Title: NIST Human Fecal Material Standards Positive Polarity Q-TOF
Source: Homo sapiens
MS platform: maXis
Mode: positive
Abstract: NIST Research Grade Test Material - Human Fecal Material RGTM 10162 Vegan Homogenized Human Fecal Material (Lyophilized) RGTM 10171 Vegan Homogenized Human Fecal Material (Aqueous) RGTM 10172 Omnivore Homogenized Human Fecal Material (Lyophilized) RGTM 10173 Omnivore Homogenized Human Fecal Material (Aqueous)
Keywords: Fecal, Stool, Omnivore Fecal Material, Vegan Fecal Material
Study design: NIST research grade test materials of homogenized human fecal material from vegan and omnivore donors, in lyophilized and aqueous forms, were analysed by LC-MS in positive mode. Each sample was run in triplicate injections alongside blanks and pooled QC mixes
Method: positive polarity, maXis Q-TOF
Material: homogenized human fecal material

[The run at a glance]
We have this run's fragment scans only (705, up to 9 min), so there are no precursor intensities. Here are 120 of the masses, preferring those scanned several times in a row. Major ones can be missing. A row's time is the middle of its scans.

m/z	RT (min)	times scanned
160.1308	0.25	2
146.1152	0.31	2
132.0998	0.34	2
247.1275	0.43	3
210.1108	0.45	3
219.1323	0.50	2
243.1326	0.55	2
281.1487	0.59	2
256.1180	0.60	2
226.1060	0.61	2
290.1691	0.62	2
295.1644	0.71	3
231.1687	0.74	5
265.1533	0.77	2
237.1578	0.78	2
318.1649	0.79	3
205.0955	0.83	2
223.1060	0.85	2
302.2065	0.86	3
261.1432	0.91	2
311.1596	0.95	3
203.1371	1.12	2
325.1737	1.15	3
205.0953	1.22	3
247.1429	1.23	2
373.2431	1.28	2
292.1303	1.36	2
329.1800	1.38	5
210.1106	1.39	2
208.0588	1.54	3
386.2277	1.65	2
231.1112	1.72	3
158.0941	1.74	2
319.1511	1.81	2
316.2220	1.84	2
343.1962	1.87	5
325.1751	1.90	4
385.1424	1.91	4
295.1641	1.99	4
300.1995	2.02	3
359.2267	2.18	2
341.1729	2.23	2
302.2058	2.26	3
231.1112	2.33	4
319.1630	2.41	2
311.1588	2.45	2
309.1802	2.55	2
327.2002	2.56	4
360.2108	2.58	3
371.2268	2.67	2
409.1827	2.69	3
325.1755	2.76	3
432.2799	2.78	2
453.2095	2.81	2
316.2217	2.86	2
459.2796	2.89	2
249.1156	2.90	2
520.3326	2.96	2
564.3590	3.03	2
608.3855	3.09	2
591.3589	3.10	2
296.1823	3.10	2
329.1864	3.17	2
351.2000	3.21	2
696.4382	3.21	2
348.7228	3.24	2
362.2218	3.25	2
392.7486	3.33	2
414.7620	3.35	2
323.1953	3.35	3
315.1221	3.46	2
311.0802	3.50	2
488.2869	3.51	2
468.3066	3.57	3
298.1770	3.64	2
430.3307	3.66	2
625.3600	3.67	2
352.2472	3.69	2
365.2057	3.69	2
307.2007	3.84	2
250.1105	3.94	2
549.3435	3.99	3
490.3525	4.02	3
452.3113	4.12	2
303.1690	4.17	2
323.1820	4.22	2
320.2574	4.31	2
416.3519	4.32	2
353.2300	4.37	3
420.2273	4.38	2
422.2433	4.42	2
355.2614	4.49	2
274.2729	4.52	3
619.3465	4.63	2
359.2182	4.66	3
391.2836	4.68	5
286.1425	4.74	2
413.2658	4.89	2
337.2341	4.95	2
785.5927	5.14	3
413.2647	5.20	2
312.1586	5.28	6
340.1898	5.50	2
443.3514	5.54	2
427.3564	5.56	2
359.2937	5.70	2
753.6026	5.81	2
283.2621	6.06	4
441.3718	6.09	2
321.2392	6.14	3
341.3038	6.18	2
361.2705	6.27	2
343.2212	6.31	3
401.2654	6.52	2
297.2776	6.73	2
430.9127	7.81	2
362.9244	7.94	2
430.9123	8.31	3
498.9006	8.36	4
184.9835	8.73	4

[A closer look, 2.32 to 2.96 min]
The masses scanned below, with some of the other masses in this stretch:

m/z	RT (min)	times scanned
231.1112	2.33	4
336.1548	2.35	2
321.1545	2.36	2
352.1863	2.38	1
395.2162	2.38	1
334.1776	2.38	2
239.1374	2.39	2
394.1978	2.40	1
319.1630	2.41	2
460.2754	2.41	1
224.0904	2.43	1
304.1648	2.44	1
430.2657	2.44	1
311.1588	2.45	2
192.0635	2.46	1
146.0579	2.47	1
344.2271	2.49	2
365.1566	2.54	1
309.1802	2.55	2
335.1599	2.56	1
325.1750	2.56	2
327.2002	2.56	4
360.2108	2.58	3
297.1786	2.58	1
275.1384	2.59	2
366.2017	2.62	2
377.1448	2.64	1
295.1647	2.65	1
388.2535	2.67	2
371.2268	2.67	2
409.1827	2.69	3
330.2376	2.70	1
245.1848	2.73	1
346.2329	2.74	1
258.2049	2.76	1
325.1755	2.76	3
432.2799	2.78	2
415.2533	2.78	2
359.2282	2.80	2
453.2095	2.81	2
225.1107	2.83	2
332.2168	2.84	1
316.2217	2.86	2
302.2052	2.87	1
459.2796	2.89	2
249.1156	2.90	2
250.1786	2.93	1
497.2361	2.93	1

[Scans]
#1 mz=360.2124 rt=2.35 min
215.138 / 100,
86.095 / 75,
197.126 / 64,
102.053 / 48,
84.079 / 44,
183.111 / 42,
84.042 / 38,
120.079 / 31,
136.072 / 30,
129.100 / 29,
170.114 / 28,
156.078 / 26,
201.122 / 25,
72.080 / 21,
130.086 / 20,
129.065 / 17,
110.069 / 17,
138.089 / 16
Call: Tentatively Glu-Val-Leu, CC(C)CC(NC(=O)C(NC(=O)C(N)CCC(=O)O)C(C)C)C(=O)O or a related isomer (C16H29N3O6, [M+H]+). Estimated probability 0.51.
Candidates for C16H29N3O6 [M+H]+, with the chance of each: Glu-Val-Leu, CC(C)CC(NC(=O)C(NC(=O)C(N)CCC(=O)O)C(C)C)C(=O)O, p=11%; Glu-Leu-Val, CC(C)CC(NC(=O)C(N)CCC(=O)O)C(=O)NC(C(=O)O)C(C)C, p=9%; Glu-Val-Ile, CCC(C)C(NC(=O)C(NC(=O)C(N)CCC(=O)O)C(C)C)C(=O)O, p=4%; Glu-Ile-Val, CCC(C)C(NC(=O)C(N)CCC(=O)O)C(=O)NC(C(=O)O)C(C)C, p=4%; other, p=72%
Peak assignments: 72.080 C4H10N+; 84.042 C4H6NO+; 84.079 C5H10N+; 86.095 C5H12N+; 102.053 C4H8NO2+; 110.069 C5H8N3+; 129.065 C5H9N2O2+; 129.100 C6H13N2O+; 130.086 C6H12NO2+; 138.089 C8H12NO+; 156.078 C11H10N+; 170.114 C9H16NO2+; 183.111 C9H15N2O2+; 197.126 C10H17N2O2+; 201.122 C9H17N2O3+; 215.138 C10H19N2O3+

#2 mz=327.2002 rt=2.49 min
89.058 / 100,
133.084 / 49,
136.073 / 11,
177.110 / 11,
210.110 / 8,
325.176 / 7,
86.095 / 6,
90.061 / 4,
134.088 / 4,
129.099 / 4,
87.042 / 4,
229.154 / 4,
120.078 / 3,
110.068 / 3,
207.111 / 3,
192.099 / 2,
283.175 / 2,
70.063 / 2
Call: C14H30O8, seen as [M+H]+; assigned to heptaethylene glycol, OCCOCCOCCOCCOCCOCCOCCO. This scan alone may not settle the call. Estimated probability 0.93.
Candidates for C14H30O8 [M+H]+, with the chance of each: heptaethylene glycol, OCCOCCOCCOCCOCCOCCOCCO, p=93%; other, p=7%
Peak assignments: 89.058 C4H9O2+ (piece *CCOCCO); 133.084 C6H13O3+ (piece *CCOCCOCCO); 177.110 C8H17O4+ (piece *CCOCCOCCOCCO)

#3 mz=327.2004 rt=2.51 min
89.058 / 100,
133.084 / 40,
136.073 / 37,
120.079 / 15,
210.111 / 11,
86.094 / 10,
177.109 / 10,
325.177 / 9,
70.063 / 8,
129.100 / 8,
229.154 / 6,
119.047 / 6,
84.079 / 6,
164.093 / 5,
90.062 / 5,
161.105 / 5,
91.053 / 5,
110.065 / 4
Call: [M+H]+ of C14H30O8, probably heptaethylene glycol, OCCOCCOCCOCCOCCOCCOCCO. This scan alone may not settle the call. Estimated probability 0.87.
Candidates for C14H30O8 [M+H]+, with the chance of each: heptaethylene glycol, OCCOCCOCCOCCOCCOCCOCCO, p=87%; other, p=13%
Peak assignments: 89.058 C4H9O2+ (piece *CCOCCO); 91.053 C7H7+; 119.047 C8H7O+; 133.084 C6H13O3+ (piece *CCOCCOCCO); 177.109 C8H17O4+ (piece *CCOCCOCCOCCO)

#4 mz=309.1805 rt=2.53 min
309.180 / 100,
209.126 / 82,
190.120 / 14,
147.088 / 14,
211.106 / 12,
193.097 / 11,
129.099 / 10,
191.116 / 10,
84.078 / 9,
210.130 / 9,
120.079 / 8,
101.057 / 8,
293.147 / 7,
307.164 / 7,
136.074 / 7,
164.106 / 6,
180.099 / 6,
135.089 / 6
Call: Tentative composition C16H25N2O4+. Estimated probability 0.67.
Peak assignments: 129.099 C6H13N2O+; 135.089 C8H11N2+; 136.074 C8H10NO+; 164.106 C10H14NO+; 180.099 C10H14NO2+; 190.120 C12H16NO+; 191.116 C11H15N2O+; 193.097 C15H13+; 209.126 C11H17N2O2+; 211.106 C10H15N2O3+ loss of C6H10O; 293.147 C15H21N2O4+ loss of CH4; 309.180 C16H25N2O4+ (precursor)

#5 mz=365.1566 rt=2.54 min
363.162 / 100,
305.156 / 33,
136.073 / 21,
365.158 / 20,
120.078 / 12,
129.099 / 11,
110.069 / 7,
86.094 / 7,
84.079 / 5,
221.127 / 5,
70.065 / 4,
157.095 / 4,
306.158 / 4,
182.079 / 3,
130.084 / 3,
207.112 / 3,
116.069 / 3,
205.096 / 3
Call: Comes out with scan 2, and together they fit one molecule, C14H30O8, as [M+H]+ there and [M+K]+ here. Going by this scan only: Tentative composition C15H21N6O5+. This spectrum alone may not be enough to confirm it.

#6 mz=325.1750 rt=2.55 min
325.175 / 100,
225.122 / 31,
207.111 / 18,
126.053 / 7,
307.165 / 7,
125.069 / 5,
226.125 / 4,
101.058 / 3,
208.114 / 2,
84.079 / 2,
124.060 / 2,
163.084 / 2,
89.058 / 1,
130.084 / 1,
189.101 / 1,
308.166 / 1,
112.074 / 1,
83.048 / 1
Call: Tentative composition C16H25N2O5+. This scan alone may not settle the call. Estimated probability 0.73.
Peak assignments: 84.079 C5H10N+; 89.058 C4H9O2+; 101.058 C5H9O2+; 124.060 C3H10NO4+; 125.069 C6H9N2O+; 126.053 C6H8NO2+; 130.084 C6H12NO2+; 163.084 C9H11N2O+; 207.111 C11H15N2O2+; 225.122 C11H17N2O3+; 307.165 C16H23N2O4+ loss of H2O; 325.175 C16H25N2O5+ (precursor)

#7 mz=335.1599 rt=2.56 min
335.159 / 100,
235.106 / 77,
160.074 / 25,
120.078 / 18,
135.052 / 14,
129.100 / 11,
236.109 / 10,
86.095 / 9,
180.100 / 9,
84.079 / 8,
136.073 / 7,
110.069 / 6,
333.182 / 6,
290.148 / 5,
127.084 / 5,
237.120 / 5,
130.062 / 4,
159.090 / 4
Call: Fragments with one fitting formula: 86.095 C5H12N+, 84.079 C5H10N+. Formula candidates: C17H23N2O5+ 0.36. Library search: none.

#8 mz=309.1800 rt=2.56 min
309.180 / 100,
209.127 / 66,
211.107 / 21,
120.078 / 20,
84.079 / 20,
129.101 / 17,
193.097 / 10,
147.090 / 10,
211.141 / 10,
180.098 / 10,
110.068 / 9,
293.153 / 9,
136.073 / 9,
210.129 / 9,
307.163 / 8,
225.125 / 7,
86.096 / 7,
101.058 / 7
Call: Fragments with one fitting formula: 86.096 C5H12N+, 84.079 C5H10N+. Formula candidates: C16H25N2O4+ 0.42. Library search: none.

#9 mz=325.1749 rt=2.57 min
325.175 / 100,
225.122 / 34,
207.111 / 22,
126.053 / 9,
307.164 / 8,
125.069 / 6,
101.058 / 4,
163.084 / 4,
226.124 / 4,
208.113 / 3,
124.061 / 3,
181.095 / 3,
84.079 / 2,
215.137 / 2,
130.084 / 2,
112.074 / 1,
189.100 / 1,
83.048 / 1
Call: Tentative composition C16H25N2O5+. This scan alone may not settle the call. Estimated probability 0.70.
Peak assignments: 83.048 C5H7O+; 84.079 C5H10N+; 101.058 C5H9O2+; 112.074 C6H10NO+; 125.069 C6H9N2O+; 126.053 C6H8NO2+; 130.084 C6H12NO2+; 163.084 C9H11N2O+; 181.095 C9H13N2O2+; 189.100 C11H13N2O+; 207.111 C11H15N2O2+; 215.137 C10H19N2O3+; 225.122 C11H17N2O3+; 307.164 C16H23N2O4+ loss of H2O; 325.175 C16H25N2O5+ (precursor)

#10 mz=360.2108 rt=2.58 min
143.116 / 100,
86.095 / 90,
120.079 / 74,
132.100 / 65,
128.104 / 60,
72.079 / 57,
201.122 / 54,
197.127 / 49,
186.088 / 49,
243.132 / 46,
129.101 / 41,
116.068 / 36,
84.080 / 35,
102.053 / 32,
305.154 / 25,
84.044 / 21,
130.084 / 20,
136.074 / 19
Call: Ion C16H30N3O6+, likely [M+H]+ of C16H29N3O6; structure open. Estimated probability 0.77.
Peak assignments: 72.079 C4H10N+; 84.044 C4H6NO+; 84.080 C5H10N+; 86.095 C5H12N+; 102.053 C4H8NO2+; 116.068 C5H10NO2+; 128.104 C7H14NO+; 129.101 C6H13N2O+; 130.084 C6H12NO2+; 132.100 C6H14NO2+; 136.074 C8H10NO+; 143.116 C7H15N2O+; 186.088 C12H12NO+; 197.127 C10H17N2O2+; 201.122 C9H17N2O3+; 243.132 C11H19N2O4+

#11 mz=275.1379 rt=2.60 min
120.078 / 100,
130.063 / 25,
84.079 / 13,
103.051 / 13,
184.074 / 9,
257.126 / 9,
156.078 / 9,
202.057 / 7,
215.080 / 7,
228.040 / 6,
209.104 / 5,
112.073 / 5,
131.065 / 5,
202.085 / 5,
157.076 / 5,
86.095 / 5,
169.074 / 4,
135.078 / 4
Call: Ion C15H19N2O3+, likely [M+H]+ of C15H18N2O3; structure open. Estimated probability 0.83.
Peak assignments: 84.079 C5H10N+; 86.095 C5H12N+; 112.073 C6H10NO+; 130.063 C9H8N+; 156.078 C11H10N+; 157.076 C10H9N2+; 169.074 C11H9N2+; 202.085 C12H12NO2+ loss of C3H7NO; 209.104 C14H13N2+; 215.080 C12H11N2O2+ loss of C3H8O; 257.126 C15H17N2O2+ loss of H2O

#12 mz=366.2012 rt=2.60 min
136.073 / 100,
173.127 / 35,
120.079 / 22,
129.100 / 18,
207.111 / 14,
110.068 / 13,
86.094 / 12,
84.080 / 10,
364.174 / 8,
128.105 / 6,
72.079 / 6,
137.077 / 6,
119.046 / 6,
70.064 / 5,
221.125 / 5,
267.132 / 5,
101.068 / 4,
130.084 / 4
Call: Ion C18H28N3O5+, likely [M+H]+ of C18H27N3O5; structure open. Estimated probability 0.97.
Candidates for C18H27N3O5 [M+H]+, with the chance of each: Ala-Tyr-Leu, CC(C)CC(NC(=O)C(Cc1ccc(O)cc1)NC(=O)C(C)N)C(=O)O, p=5%; Ala-Tyr-Ile, CCC(C)C(NC(=O)C(Cc1ccc(O)cc1)NC(=O)C(C)N)C(=O)O, p=4%; Tyr-Ala-Leu, CC(C)CC(NC(=O)C(C)NC(=O)C(N)Cc1ccc(O)cc1)C(=O)O, p=4%; other, p=87%
Peak assignments: 70.064 C4H8N+; 72.079 C4H10N+; 84.080 C5H10N+; 86.094 C5H12N+; 128.105 C7H14NO+; 129.100 C6H13N2O+; 136.073 C8H10NO+; 173.127 C8H17N2O2+; 207.111 C11H15N2O2+; 221.125 C12H17N2O2+; 267.132 C13H19N2O4+ loss of C5H9NO

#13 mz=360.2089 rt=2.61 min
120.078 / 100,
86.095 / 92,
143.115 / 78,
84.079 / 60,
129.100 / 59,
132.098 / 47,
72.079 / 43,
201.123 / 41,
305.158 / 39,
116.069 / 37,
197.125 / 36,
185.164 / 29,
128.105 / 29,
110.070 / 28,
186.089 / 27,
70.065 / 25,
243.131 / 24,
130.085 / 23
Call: Ion C16H30N3O6+, likely [M+H]+ of C16H29N3O6; structure open. This scan alone may not settle the call. Estimated probability 0.84.
Peak assignments: 70.065 C4H8N+; 72.079 C4H10N+; 84.079 C5H10N+; 86.095 C5H12N+; 110.070 C5H8N3+; 116.069 C5H10NO2+; 128.105 C7H14NO+; 129.100 C6H13N2O+; 130.085 C6H12NO2+; 143.115 C7H15N2O+; 185.164 C10H21N2O+; 186.089 C12H12NO+; 197.125 C10H17N2O2+; 201.123 C9H17N2O3+; 243.131 C11H19N2O4+

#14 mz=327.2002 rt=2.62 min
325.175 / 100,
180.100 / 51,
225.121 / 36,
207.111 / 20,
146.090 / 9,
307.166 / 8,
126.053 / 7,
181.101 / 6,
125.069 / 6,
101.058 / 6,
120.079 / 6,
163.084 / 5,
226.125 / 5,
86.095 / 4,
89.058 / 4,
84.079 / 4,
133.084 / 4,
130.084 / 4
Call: Tentative composition C14H31O8+. This scan alone may not settle the call. Some main peaks are unassigned, so the spectrum may be mixed.

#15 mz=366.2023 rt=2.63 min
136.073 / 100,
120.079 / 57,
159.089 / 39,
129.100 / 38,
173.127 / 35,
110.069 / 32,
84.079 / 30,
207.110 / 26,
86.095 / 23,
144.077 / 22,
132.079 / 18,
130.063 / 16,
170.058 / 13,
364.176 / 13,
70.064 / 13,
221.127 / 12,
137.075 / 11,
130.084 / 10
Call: Ion C18H28N3O5+, likely [M+H]+ of C18H27N3O5; structure open. Estimated probability 0.80.
Candidates for C18H27N3O5 [M+H]+, with the chance of each: Tyr-Ala-Ile, CCC(C)C(NC(=O)C(C)NC(=O)C(N)Cc1ccc(O)cc1)C(=O)O, p=23%; Tyr-Ala-Leu, CC(C)CC(NC(=O)C(C)NC(=O)C(N)Cc1ccc(O)cc1)C(=O)O, p=8%; Tyr-Ile-Ala, CCC(C)C(NC(=O)C(N)Cc1ccc(O)cc1)C(=O)NC(C)C(=O)O, p=5%; Ala-Tyr-Leu, CC(C)CC(NC(=O)C(Cc1ccc(O)cc1)NC(=O)C(C)N)C(=O)O, p=4%; Ala-Tyr-Ile, CCC(C)C(NC(=O)C(Cc1ccc(O)cc1)NC(=O)C(C)N)C(=O)O, p=4%; other, p=56%
Peak assignments: 70.064 C4H8N+; 84.079 C5H10N+; 86.095 C5H12N+; 110.069 C5H8N3+; 129.100 C6H13N2O+; 130.063 C9H8N+; 130.084 C6H12NO2+; 132.079 C9H10N+; 136.073 C8H10NO+; 159.089 C10H11N2+; 170.058 C11H8NO+; 173.127 C8H17N2O2+; 207.110 C11H15N2O2+; 221.127 C12H17N2O2+

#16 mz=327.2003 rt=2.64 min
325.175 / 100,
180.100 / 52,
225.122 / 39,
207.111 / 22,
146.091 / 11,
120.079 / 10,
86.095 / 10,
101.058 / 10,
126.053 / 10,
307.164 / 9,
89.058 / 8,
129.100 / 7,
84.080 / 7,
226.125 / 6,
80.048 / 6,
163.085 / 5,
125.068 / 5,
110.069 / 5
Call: Tentative composition C14H31O8+. This scan alone may not settle the call. Some main peaks are unassigned, so the spectrum may be mixed.

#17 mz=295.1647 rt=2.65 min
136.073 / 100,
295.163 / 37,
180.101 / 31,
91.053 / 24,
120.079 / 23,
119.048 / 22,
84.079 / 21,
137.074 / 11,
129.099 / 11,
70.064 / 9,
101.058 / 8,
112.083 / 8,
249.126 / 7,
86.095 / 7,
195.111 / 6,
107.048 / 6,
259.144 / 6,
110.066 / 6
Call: Ion C15H23N2O4+, likely [M+H]+ of C15H22N2O4; structure open. Estimated probability 0.82.
Candidates for C15H22N2O4 [M+H]+, with the chance of each: H-Tyr-Ile-OH, CCC(C)C(NC(=O)C(N)Cc1ccc(O)cc1)C(=O)O, p=10%; 2-(6-aminohexanoylamino)-3-(4-hydroxyphenyl)propanoic acid, NCCCCCC(=O)NC(Cc1ccc(O)cc1)C(=O)O, p=6%; H-Tyr-Leu-OH, CC(C)CC(NC(=O)C(N)Cc1ccc(O)cc1)C(=O)O, p=4%; H-Leu-Tyr-OH, CC(C)CC(N)C(=O)NC(Cc1ccc(O)cc1)C(=O)O, p=3%; other, p=77%
Peak assignments: 70.064 C4H8N+; 84.079 C5H10N+; 86.095 C5H12N+; 91.053 C7H7+; 101.058 C5H9O2+; 107.048 C7H7O+; 119.048 C8H7O+; 136.073 C8H10NO+; 180.101 C10H14NO2+; 195.111 C10H15N2O2+; 259.144 C15H19N2O2+ loss of 2 H2O; 295.163 C15H23N2O4+ (precursor)

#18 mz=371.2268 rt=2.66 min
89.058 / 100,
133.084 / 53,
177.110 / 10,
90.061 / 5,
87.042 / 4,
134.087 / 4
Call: C16H34O9, seen as [M+H]+; assigned to Octaethylene glycol, OCCOCCOCCOCCOCCOCCOCCOCCO. Estimated probability 0.92. Likely class: Organooxygen compounds.
Candidates for C16H34O9 [M+H]+, with the chance of each: Octaethylene glycol, OCCOCCOCCOCCOCCOCCOCCOCCO, p=92%; other, p=8%
Peak assignments: 87.042 C4H7O2+; 89.058 C4H9O2+ (piece *CCOCCO); 133.084 C6H13O3+ (piece *CCOCCOCCO); 177.110 C8H17O4+ (piece *CCOCCOCCOCCO)

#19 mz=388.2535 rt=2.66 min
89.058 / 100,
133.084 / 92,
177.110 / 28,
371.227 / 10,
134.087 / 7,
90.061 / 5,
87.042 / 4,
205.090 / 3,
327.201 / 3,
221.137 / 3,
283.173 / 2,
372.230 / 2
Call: Elutes with scan 18, and the two masses fit one molecule, C16H34O9, as [M+H]+ there and [M+NH4]+ here. [M+NH4]+ of C16H34O9, probably Octaethylene glycol, OCCOCCOCCOCCOCCOCCOCCOCCO. Estimated probability 0.89.
Candidates for C16H34O9 [M+NH4]+, with the chance of each: Octaethylene glycol, OCCOCCOCCOCCOCCOCCOCCOCCO, p=89%; other, p=11%
Peak assignments: 87.042 C4H7O2+; 89.058 C4H9O2+ (piece *CCOCCO); 133.084 C6H13O3+ (piece *CCOCCOCCO); 177.110 C8H17O4+ (piece *CCOCCOCCOCCO); 371.227 C16H35O9+ loss of NH3

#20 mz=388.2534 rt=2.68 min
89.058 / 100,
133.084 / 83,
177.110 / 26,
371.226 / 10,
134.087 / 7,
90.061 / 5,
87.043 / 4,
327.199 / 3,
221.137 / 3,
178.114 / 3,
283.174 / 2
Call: Appears at about the same time as scan 18, and the two masses fit one molecule, C16H34O9, as [M+H]+ there and [M+NH4]+ here. [M+NH4]+ of C16H34O9, probably Octaethylene glycol, OCCOCCOCCOCCOCCOCCOCCOCCO. Estimated probability 0.89.
Candidates for C16H34O9 [M+NH4]+, with the chance of each: Octaethylene glycol, OCCOCCOCCOCCOCCOCCOCCOCCO, p=89%; other, p=11%
Peak assignments: 87.043 C4H7O2+; 89.058 C4H9O2+ (piece *CCOCCO); 133.084 C6H13O3+ (piece *CCOCCOCCO); 177.110 C8H17O4+ (piece *CCOCCOCCOCCO); 371.226 C16H35O9+ loss of NH3

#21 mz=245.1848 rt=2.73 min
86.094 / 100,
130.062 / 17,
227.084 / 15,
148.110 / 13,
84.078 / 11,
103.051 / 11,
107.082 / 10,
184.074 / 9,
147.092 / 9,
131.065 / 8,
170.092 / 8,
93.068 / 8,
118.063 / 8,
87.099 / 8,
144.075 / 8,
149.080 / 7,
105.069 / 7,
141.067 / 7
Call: Tentative composition C12H25N2O3+. Estimated probability 0.55.
Peak assignments: 86.094 C5H12N+; 93.068 C7H9+; 103.051 C3H7N2O2+; 105.069 C8H9+; 118.063 C8H8N+; 130.062 C9H8N+; 148.110 C10H14N+

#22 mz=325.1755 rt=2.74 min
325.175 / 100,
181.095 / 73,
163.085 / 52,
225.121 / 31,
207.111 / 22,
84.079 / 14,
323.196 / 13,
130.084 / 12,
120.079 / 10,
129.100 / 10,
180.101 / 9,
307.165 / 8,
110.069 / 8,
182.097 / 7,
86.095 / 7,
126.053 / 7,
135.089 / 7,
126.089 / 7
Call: Neutral losses: H2O to 307.165. Formula candidates: C16H25N2O5+ 0.60. Top candidate: [M+H]+ of C16H24N2O5. Under C16H25N2O5+: fragments: 307.165 C16H23N2O4+, 225.121 C11H17N2O3+, 207.111 C11H15N2O2+, 181.095 C9H13N2O2+, 180.101 C10H14NO2+, 163.085 C9H11N2O+, 135.089 C8H11N2+, 130.084 C6H12NO2+, 129.100 C6H13N2O+, 126.089 C7H12NO+, 126.053 C6H8NO2+, 86.095 C5H12N+, 84.079 C5H10N+. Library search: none.

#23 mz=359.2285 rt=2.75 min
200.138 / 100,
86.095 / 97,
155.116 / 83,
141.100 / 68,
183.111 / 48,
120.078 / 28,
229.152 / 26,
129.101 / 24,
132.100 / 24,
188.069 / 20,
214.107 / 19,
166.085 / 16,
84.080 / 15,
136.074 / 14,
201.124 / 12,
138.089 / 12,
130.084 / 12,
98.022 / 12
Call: Tentatively Asn-Ile-Leu, CCC(C)C(NC(=O)C(N)CC(N)=O)C(=O)NC(CC(C)C)C(=O)O or a related isomer (C16H30N4O5, [M+H]+). Estimated probability 0.52.
Peak assignments: 84.080 C5H10N+; 86.095 C5H12N+; 98.022 C4H4NO2+; 129.101 C6H13N2O+; 132.100 C6H14NO2+; 136.074 C8H10NO+; 138.089 C8H12NO+; 141.100 C7H13N2O+; 155.116 C8H15N2O+; 166.085 C9H12NO2+; 183.111 C9H15N2O2+; 188.069 C11H10NO2+; 200.138 C9H18N3O2+; 201.124 C14H17O+; 229.152 C11H21N2O3+

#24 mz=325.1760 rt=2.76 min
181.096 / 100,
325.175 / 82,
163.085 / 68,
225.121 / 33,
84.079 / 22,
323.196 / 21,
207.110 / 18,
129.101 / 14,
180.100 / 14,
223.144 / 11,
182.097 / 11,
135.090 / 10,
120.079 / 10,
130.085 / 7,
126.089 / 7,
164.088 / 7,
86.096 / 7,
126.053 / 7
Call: Fragments with one fitting formula: 86.096 C5H12N+, 84.079 C5H10N+. Formula candidates: C16H25N2O5+ 0.49. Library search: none.

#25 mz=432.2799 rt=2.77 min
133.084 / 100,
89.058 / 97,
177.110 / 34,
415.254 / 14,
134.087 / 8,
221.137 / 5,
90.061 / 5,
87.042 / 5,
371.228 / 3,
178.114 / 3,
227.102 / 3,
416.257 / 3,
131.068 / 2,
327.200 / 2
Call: [M+NH4]+ of C18H38O10, probably Nonaethylene glycol, OCCOCCOCCOCCOCCOCCOCCOCCOCCO. Estimated probability 0.88.
Candidates for C18H38O10 [M+NH4]+, with the chance of each: Nonaethylene glycol, OCCOCCOCCOCCOCCOCCOCCOCCOCCO, p=88%; other, p=12%
Peak assignments: 87.042 C4H7O2+; 89.058 C4H9O2+ (piece *CCOCCO); 133.084 C6H13O3+ (piece *CCOCCOCCO); 177.110 C8H17O4+ (piece *CCOCCOCCOCCO); 221.137 C10H21O5+ (piece *CCOCCOCCOCCOCCO)

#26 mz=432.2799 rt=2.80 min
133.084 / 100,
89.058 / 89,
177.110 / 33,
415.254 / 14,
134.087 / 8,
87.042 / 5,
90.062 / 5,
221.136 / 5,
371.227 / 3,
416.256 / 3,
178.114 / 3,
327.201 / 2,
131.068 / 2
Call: [M+NH4]+ of C18H38O10, probably Nonaethylene glycol, OCCOCCOCCOCCOCCOCCOCCOCCOCCO. Estimated probability 0.88.
Candidates for C18H38O10 [M+NH4]+, with the chance of each: Nonaethylene glycol, OCCOCCOCCOCCOCCOCCOCCOCCOCCO, p=88%; other, p=12%
Peak assignments: 87.042 C4H7O2+; 89.058 C4H9O2+ (piece *CCOCCO); 133.084 C6H13O3+ (piece *CCOCCOCCO); 177.110 C8H17O4+ (piece *CCOCCOCCOCCO); 221.136 C10H21O5+ (piece *CCOCCOCCOCCOCCO)

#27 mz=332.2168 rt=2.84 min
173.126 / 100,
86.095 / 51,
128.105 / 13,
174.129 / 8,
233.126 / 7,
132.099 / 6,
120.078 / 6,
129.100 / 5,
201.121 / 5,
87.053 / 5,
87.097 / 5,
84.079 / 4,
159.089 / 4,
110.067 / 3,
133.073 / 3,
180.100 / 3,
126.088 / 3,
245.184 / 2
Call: Ion C15H30N3O5+, likely [M+H]+ of C15H29N3O5; structure open. Estimated probability 0.94.
Candidates for C15H29N3O5 [M+H]+, with the chance of each: Ser-Ile-Ile, CCC(C)C(NC(=O)C(NC(=O)C(N)CO)C(C)CC)C(=O)O, p=16%; Ser-Ile-Leu, CCC(C)C(NC(=O)C(N)CO)C(=O)NC(CC(C)C)C(=O)O, p=10%; Ser-Leu-Leu, CC(C)CC(NC(=O)C(CC(C)C)NC(=O)C(N)CO)C(=O)O, p=4%; Ser-Leu-Ile, CCC(C)C(NC(=O)C(CC(C)C)NC(=O)C(N)CO)C(=O)O, p=4%; other, p=66%
Peak assignments: 84.079 C5H10N+; 86.095 C5H12N+; 87.053 C3H7N2O+; 128.105 C7H14NO+; 129.100 C6H13N2O+; 132.099 C6H14NO2+; 173.126 C8H17N2O2+; 201.121 C9H17N2O3+; 233.126 C13H17N2O2+

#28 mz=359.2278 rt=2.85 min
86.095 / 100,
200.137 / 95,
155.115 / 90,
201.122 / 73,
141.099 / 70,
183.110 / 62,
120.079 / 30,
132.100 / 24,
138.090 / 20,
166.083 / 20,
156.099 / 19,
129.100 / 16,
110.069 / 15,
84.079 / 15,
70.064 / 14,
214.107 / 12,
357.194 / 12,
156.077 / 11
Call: Tentatively Asn-Ile-Leu, CCC(C)C(NC(=O)C(N)CC(N)=O)C(=O)NC(CC(C)C)C(=O)O or a related isomer (C16H30N4O5, [M+H]+). Estimated probability 0.52.
Peak assignments: 70.064 C4H8N+; 84.079 C5H10N+; 86.095 C5H12N+; 110.069 C5H8N3+; 129.100 C6H13N2O+; 132.100 C6H14NO2+; 138.090 C8H12NO+; 155.115 C8H15N2O+; 156.099 C8H14NO2+; 183.110 C9H15N2O2+; 200.137 C9H18N3O2+; 201.122 C9H17N2O3+

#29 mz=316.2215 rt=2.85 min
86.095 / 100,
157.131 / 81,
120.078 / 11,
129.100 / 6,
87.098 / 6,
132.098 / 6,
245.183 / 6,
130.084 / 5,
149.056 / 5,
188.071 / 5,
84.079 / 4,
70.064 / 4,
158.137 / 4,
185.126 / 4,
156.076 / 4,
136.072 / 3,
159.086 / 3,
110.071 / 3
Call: Tentatively Ala-Leu-Ile, CCC(C)C(NC(=O)C(CC(C)C)NC(=O)C(C)N)C(=O)O or a related isomer (C15H29N3O4, [M+H]+). Estimated probability 0.50.
Peak assignments: 70.064 C4H8N+; 84.079 C5H10N+; 86.095 C5H12N+; 129.100 C6H13N2O+; 130.084 C6H12NO2+; 157.131 C8H17N2O+; 245.183 C12H25N2O3+ loss of C3H5NO

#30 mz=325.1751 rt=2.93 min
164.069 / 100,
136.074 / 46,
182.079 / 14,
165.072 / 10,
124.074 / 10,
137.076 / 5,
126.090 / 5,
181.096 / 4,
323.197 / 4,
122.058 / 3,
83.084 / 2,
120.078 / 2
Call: Tentative composition C16H25N2O5+. This spectrum alone may not be enough to confirm it. Estimated probability 0.72.
Peak assignments: 124.074 C7H10NO+; 126.090 C7H12NO+; 136.074 C8H10NO+; 164.069 C9H10NO2+; 182.079 C9H12NO3+

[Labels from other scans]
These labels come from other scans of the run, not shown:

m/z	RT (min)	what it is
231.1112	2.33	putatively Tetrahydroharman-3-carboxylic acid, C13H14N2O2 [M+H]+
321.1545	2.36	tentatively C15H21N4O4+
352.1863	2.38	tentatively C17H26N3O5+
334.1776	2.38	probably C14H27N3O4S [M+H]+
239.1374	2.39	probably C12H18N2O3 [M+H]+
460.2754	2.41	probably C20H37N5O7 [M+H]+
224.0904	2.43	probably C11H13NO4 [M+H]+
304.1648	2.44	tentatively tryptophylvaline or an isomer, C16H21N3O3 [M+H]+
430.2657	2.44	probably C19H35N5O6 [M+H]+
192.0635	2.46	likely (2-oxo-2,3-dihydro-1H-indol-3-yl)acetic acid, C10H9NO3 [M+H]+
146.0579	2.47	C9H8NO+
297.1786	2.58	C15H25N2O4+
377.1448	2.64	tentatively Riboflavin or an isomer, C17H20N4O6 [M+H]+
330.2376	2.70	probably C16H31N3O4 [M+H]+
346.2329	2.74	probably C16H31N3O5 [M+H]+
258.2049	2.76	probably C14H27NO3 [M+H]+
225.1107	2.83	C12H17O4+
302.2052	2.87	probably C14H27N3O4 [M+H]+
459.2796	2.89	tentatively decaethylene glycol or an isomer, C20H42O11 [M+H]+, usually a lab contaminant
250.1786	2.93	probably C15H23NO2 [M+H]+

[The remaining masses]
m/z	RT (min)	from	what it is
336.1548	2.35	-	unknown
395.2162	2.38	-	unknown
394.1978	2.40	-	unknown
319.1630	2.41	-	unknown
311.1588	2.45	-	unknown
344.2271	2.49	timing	probably [M+NH4]+ of the molecule that gives 327.2002 (likely heptaethylene glycol), usually a lab contaminant
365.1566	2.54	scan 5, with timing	tentatively C15H21N6O5+, though it may just be [M+K]+ of the molecule that gives 327.2002 (likely heptaethylene glycol), usually a lab contaminant
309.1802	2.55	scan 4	tentatively C16H25N2O4+
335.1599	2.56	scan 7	unknown
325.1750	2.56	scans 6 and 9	tentatively C16H25N2O5+
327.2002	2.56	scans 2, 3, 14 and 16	likely heptaethylene glycol, C14H30O8 [M+H]+, usually a lab contaminant
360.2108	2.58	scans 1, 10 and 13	tentatively Glu-Val-Leu or an isomer, C16H29N3O6 [M+H]+
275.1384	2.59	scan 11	probably C15H18N2O3 [M+H]+
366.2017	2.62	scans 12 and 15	probably C18H27N3O5 [M+H]+
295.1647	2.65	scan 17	probably C15H22N2O4 [M+H]+
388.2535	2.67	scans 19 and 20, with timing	probably [M+NH4]+ of the molecule that gives 371.2268 (Octaethylene glycol), usually a lab contaminant
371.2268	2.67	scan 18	Octaethylene glycol, C16H34O9 [M+H]+, usually a lab contaminant
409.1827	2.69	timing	probably [M+K]+ of the molecule that gives 371.2268 (Octaethylene glycol), usually a lab contaminant
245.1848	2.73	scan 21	tentatively C12H25N2O3+
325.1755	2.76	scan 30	tentatively C16H25N2O5+
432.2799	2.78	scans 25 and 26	likely Nonaethylene glycol, C18H38O10 [M+NH4]+, usually a lab contaminant
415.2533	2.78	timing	probably [M+H]+ of the molecule that gives 432.2799 (likely Nonaethylene glycol), usually a lab contaminant
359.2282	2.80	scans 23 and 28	tentatively Asn-Ile-Leu or an isomer, C16H30N4O5 [M+H]+
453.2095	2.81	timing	probably [M+K]+ of the molecule that gives 432.2799 (likely Nonaethylene glycol), usually a lab contaminant
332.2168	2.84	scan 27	probably C15H29N3O5 [M+H]+
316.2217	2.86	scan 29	tentatively Ala-Leu-Ile or an isomer, C15H29N3O4 [M+H]+
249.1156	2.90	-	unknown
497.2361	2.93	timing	probably [M+K]+ of the molecule that gives 459.2796 (tentatively decaethylene glycol or an isomer), usually a lab contaminant

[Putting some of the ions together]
- At 2.56 min, 2 masses probably come from one molecule, likely heptaethylene glycol (C14H30O8), usually a lab contaminant: 327.2002 [M+H]+ and 344.2271 [M+NH4]+.
- At 2.67 min, 3 masses probably come from one molecule, Octaethylene glycol (C16H34O9), usually a lab contaminant: 371.2268 [M+H]+, 388.2535 [M+NH4]+ and 409.1827 [M+K]+.
- At 2.78 min, 3 masses probably come from one molecule, likely Nonaethylene glycol (C18H38O10), usually a lab contaminant: 432.2799 [M+NH4]+, 415.2533 [M+H]+ and 453.2095 [M+K]+.
- At 2.89 min, 2 masses probably come from one molecule, tentatively decaethylene glycol or an isomer (C20H42O11), usually a lab contaminant: 459.2796 [M+H]+ and 497.2361 [M+K]+.